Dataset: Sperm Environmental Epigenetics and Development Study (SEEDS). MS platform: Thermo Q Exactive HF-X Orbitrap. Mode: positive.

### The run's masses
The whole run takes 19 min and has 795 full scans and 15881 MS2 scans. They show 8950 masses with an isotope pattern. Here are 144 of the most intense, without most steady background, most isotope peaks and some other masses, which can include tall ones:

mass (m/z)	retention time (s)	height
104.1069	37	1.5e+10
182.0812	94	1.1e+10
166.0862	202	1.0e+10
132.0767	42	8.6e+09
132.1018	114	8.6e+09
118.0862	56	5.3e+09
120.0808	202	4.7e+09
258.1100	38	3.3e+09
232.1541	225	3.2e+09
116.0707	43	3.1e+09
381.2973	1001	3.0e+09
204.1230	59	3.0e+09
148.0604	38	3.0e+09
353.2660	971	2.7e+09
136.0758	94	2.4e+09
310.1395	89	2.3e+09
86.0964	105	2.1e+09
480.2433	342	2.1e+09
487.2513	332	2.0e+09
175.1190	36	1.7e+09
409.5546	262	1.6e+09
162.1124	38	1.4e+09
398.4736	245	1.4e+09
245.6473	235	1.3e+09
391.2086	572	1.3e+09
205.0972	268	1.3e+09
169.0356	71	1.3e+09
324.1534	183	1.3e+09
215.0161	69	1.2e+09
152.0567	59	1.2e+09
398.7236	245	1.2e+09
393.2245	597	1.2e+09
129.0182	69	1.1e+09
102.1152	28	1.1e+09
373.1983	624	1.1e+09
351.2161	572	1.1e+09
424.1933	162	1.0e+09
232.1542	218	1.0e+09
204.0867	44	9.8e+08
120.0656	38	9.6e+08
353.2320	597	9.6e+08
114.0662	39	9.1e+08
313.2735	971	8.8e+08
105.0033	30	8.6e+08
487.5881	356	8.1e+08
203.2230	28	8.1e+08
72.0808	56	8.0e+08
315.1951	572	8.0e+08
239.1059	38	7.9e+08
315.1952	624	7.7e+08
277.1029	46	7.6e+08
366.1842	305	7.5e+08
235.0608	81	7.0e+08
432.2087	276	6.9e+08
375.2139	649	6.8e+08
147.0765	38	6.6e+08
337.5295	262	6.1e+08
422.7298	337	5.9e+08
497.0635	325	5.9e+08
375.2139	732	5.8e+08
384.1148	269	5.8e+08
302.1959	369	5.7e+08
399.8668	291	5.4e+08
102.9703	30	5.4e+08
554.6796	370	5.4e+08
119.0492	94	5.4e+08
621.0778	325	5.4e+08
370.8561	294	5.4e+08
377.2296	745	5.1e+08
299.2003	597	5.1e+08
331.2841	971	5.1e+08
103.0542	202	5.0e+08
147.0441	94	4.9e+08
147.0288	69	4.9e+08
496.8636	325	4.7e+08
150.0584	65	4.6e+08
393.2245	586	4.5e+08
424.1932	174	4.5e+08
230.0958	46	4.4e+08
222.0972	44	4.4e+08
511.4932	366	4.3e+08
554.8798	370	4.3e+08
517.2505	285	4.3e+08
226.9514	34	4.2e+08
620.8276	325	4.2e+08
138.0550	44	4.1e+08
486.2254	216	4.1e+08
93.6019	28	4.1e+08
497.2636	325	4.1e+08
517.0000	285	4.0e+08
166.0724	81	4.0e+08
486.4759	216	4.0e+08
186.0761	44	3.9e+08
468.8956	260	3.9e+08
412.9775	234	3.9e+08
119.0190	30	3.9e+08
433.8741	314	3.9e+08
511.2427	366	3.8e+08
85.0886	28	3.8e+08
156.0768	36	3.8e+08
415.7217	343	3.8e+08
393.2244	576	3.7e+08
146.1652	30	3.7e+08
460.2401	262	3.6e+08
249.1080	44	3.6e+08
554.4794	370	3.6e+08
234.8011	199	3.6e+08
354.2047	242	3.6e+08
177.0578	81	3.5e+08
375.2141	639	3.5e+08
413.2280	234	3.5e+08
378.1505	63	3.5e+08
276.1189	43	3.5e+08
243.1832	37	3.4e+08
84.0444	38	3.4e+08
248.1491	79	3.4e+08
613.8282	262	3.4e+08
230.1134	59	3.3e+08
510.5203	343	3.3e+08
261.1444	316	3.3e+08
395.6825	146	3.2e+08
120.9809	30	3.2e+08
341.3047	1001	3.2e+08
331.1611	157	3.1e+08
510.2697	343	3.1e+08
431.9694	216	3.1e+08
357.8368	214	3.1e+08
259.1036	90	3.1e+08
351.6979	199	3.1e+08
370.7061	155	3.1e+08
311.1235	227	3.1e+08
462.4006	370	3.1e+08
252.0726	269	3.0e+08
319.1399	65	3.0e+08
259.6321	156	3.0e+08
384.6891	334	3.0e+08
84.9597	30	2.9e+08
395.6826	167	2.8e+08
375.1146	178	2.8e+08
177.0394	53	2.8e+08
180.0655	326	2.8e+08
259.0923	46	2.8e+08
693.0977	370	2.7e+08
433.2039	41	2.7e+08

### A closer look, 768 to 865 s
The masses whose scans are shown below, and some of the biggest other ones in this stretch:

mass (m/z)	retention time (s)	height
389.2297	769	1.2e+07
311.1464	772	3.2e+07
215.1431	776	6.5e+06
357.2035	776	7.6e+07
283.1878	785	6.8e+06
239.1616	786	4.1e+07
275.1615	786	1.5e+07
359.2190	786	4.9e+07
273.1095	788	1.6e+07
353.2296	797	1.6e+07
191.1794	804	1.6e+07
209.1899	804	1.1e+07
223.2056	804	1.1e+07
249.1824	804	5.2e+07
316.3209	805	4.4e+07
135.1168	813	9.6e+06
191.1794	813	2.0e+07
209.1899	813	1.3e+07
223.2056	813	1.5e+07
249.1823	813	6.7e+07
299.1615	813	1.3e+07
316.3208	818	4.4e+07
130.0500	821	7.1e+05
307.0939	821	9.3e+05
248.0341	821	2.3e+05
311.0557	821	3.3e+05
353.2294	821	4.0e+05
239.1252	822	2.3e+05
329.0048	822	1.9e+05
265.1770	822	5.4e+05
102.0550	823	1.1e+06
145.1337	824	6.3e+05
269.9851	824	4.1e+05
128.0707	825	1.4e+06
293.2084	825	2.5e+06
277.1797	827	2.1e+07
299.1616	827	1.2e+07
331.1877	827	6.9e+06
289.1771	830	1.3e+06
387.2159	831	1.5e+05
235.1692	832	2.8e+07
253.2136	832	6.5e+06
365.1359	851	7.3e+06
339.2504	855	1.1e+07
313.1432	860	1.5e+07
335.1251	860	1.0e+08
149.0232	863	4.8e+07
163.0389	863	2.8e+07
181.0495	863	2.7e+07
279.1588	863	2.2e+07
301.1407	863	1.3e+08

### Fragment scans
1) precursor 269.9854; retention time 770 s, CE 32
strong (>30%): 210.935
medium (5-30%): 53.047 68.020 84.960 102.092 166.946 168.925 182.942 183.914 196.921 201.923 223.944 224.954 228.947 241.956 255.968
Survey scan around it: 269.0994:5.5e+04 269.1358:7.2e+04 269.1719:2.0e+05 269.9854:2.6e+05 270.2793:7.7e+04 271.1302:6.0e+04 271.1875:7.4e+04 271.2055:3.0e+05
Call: Likely inorganic or metal-containing ion. (p = 0.80)

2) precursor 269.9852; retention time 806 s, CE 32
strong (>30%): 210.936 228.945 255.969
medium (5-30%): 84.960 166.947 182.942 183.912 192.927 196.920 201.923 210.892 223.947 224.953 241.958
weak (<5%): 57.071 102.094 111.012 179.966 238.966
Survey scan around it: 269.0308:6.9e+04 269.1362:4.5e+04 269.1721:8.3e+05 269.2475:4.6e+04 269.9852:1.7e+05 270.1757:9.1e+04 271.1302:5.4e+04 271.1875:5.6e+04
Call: Likely inorganic or metal-containing ion. (p = 0.80) The spectrum may be mixed.

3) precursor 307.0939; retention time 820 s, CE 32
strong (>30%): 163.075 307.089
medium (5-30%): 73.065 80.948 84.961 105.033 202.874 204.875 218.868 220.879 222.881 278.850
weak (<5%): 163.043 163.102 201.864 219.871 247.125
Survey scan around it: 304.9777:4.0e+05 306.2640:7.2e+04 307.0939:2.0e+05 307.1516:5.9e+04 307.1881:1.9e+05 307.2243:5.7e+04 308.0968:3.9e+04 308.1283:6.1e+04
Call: Small ions: 73.065 C4H9O+. Candidate ion formulas, none certain: C12H20O7P+ 0.48. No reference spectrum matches. The spectrum may be mixed.

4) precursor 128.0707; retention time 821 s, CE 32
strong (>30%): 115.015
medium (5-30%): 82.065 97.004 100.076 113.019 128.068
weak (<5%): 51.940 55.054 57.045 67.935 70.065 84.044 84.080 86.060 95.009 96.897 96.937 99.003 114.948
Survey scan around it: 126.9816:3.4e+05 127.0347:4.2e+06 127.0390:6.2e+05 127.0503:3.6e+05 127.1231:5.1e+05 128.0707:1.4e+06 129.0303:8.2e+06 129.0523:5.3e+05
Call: The ion is C6H10NO2+. Much of the strong signal is not assigned to this ion.

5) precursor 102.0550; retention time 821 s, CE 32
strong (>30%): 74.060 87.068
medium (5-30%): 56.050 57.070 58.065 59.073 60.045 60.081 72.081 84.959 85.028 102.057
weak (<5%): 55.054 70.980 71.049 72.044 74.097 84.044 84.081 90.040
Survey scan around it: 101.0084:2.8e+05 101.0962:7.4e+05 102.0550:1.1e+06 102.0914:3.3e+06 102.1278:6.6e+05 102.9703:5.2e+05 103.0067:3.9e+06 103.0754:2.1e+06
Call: C4H8NO2+; most likely C4H7NO2 as [M+H]+. No structure assigned. The spectrum may be mixed.

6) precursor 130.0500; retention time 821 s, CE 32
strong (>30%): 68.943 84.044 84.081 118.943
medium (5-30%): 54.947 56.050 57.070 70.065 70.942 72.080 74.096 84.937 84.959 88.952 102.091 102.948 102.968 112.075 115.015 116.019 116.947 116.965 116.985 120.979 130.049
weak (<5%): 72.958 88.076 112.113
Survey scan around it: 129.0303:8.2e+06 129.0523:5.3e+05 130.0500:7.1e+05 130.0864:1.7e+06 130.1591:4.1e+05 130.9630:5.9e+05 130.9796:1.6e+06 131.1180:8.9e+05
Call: Tentative composition C5H8NO3+. This spectrum alone may not be enough to confirm it. Much of the strong signal is not assigned to this ion. The spectrum may be mixed.

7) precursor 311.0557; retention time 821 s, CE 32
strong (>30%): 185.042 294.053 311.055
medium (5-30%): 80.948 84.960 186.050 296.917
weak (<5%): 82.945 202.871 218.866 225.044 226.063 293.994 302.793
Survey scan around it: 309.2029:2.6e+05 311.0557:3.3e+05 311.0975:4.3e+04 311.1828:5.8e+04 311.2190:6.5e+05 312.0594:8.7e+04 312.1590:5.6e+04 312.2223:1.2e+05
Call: No formula scored well. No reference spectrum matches. The spectrum may be mixed.

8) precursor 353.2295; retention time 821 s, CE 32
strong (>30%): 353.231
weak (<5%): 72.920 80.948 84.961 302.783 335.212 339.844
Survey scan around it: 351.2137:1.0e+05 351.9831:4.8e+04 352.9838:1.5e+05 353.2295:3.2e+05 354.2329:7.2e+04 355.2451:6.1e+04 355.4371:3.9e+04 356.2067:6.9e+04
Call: Tentative composition C18H34NaO5+. Another ion of the same compound would help confirm this.

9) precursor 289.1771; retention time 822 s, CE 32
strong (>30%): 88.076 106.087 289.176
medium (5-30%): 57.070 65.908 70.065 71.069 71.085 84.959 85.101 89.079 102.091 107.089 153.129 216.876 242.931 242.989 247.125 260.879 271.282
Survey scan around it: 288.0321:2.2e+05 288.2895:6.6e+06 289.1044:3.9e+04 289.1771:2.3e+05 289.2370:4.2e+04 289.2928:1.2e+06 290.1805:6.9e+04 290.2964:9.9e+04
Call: Small ions: 106.087 C4H12NO2+, 102.091 C5H12NO+, 88.076 C4H10NO+, 85.101 C6H13+, 71.085 C5H11+, 70.065 C4H8N+, 57.070 C4H9+. Often a marker: 70.065 (proline immonium); isomers are possible. No formula scored well. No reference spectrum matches. The spectrum may be mixed.

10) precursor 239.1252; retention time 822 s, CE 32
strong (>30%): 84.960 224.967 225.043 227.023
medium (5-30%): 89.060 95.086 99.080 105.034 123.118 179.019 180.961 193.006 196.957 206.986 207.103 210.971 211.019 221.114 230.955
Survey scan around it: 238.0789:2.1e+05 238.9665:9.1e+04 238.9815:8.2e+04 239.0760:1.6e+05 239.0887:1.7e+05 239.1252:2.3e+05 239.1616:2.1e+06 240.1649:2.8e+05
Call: Likely metal adduct ion. (p = 0.93) The spectrum may be mixed.

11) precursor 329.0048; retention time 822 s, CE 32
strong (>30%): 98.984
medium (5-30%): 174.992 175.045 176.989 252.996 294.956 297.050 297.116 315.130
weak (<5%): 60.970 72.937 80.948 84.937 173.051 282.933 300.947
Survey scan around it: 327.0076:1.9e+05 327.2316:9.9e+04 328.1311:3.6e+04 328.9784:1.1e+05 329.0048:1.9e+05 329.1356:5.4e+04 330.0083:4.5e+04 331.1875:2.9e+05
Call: Likely inorganic or metal-containing ion. (p = 0.80)

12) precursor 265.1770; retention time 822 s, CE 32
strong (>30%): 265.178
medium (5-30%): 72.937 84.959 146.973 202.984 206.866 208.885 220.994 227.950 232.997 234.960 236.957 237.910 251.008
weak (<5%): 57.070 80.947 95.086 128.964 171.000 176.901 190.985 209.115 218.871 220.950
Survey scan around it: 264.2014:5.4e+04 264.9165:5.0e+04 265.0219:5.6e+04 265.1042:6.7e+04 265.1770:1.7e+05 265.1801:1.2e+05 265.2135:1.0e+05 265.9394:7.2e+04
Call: Small ions: 57.070 C4H9+. No formula scored well. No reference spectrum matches. The spectrum may be mixed.

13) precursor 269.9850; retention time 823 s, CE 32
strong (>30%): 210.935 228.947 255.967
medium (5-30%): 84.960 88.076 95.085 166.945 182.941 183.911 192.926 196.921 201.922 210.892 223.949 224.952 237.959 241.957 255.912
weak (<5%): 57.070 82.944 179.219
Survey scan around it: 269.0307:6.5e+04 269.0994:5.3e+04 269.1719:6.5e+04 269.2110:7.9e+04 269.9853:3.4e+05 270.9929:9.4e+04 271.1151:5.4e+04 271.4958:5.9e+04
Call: Likely inorganic or metal-containing ion. (p = 0.80)

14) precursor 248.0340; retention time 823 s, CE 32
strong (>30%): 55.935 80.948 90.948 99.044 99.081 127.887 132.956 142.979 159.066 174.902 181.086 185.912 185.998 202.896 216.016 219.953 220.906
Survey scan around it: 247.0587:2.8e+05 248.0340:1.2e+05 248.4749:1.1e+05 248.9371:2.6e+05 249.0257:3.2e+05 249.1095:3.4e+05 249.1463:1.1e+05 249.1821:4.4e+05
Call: Likely inorganic or metal-containing ion. (p = 0.80) The spectrum may be mixed.

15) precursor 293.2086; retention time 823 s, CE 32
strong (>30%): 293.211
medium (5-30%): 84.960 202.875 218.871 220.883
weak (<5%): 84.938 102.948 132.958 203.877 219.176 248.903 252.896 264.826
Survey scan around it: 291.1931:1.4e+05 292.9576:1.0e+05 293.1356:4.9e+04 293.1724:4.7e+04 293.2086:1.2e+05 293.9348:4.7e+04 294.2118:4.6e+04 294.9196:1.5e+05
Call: Likely inorganic or metal-containing ion. (p = 0.80) The spectrum may be mixed.

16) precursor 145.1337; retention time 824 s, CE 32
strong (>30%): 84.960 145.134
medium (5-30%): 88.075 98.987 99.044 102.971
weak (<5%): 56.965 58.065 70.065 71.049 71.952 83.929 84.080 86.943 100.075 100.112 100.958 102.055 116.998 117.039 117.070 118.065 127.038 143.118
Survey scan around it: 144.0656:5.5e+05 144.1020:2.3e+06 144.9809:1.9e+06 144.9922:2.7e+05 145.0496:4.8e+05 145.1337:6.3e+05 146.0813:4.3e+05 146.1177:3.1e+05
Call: Tentative composition C7H17N2O+. Much of the strong signal is not assigned to this ion. The spectrum may be mixed.

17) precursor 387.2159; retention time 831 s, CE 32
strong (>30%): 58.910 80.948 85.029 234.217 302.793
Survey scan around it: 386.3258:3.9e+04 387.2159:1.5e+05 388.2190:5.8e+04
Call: The ion is C23H31O5+. A better scan would help confirm this.

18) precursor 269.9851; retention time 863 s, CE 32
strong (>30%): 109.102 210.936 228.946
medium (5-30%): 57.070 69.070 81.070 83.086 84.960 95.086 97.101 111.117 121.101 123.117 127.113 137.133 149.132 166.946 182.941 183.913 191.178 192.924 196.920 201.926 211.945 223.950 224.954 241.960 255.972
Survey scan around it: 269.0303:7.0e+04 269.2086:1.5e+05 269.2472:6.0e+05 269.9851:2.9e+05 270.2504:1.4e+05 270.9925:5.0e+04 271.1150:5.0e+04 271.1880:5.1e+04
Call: Probably not a sample metabolite as such: iron adduct ion, FeC6H14O6S+. (p = 0.77) The spectrum may be mixed.

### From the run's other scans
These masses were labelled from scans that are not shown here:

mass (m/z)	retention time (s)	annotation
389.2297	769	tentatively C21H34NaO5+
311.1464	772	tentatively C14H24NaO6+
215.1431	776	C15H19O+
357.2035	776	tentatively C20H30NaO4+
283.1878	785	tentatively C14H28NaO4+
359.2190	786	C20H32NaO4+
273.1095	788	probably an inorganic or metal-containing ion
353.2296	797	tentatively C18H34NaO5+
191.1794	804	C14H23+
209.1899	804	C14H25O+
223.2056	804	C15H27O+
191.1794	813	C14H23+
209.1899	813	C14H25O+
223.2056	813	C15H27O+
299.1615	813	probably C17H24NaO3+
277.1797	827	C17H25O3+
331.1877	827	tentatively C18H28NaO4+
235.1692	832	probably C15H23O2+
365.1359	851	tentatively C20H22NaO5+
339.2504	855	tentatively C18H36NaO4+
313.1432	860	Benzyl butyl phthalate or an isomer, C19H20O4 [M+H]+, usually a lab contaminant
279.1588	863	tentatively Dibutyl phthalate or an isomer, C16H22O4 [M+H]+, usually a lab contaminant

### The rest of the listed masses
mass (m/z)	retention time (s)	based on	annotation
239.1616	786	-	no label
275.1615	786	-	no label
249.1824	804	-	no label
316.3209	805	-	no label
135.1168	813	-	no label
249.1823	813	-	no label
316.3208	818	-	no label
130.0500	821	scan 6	tentatively C5H8NO3+ (the spectrum may be mixed)
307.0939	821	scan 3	no label
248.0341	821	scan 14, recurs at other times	probably an inorganic or metal-containing ion (perhaps background, or a peak's tail)
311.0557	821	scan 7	no label
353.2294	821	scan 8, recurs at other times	tentatively C18H34NaO5+ (perhaps background, or a peak's tail)
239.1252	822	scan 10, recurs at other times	probably a metal adduct ion (perhaps background, or a peak's tail)
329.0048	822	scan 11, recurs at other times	probably an inorganic or metal-containing ion (perhaps background, or a peak's tail)
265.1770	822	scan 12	no label
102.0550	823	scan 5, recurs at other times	probably C4H7NO2 [M+H]+ (the spectrum may be mixed) (perhaps background, or a peak's tail)
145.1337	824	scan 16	tentatively C7H17N2O+ (the spectrum may be mixed)
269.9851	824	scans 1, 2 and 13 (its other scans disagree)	probably an inorganic or metal-containing ion
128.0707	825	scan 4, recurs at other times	probably C6H10NO2+ (the spectrum may be mixed) (perhaps background, or a peak's tail)
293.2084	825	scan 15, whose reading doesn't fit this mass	no label
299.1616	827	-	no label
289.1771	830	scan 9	no label
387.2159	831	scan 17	probably C23H31O5+
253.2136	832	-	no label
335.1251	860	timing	probably [M+Na]+ of the molecule that gives 313.1432 (Benzyl butyl phthalate or an isomer), usually a lab contaminant
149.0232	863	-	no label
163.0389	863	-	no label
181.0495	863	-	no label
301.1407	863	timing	probably [M+Na]+ of the molecule that gives 279.1588 (tentatively Dibutyl phthalate or an isomer), usually a lab contaminant

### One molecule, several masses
- At 860 s, 2 masses probably come from one molecule, Benzyl butyl phthalate or an isomer (C19H20O4), usually a lab contaminant: 313.1432 [M+H]+ and 335.1251 [M+Na]+.
- At 863 s, 2 masses probably come from one molecule, tentatively Dibutyl phthalate or an isomer (C16H22O4), usually a lab contaminant: 279.1588 [M+H]+ and 301.1407 [M+Na]+.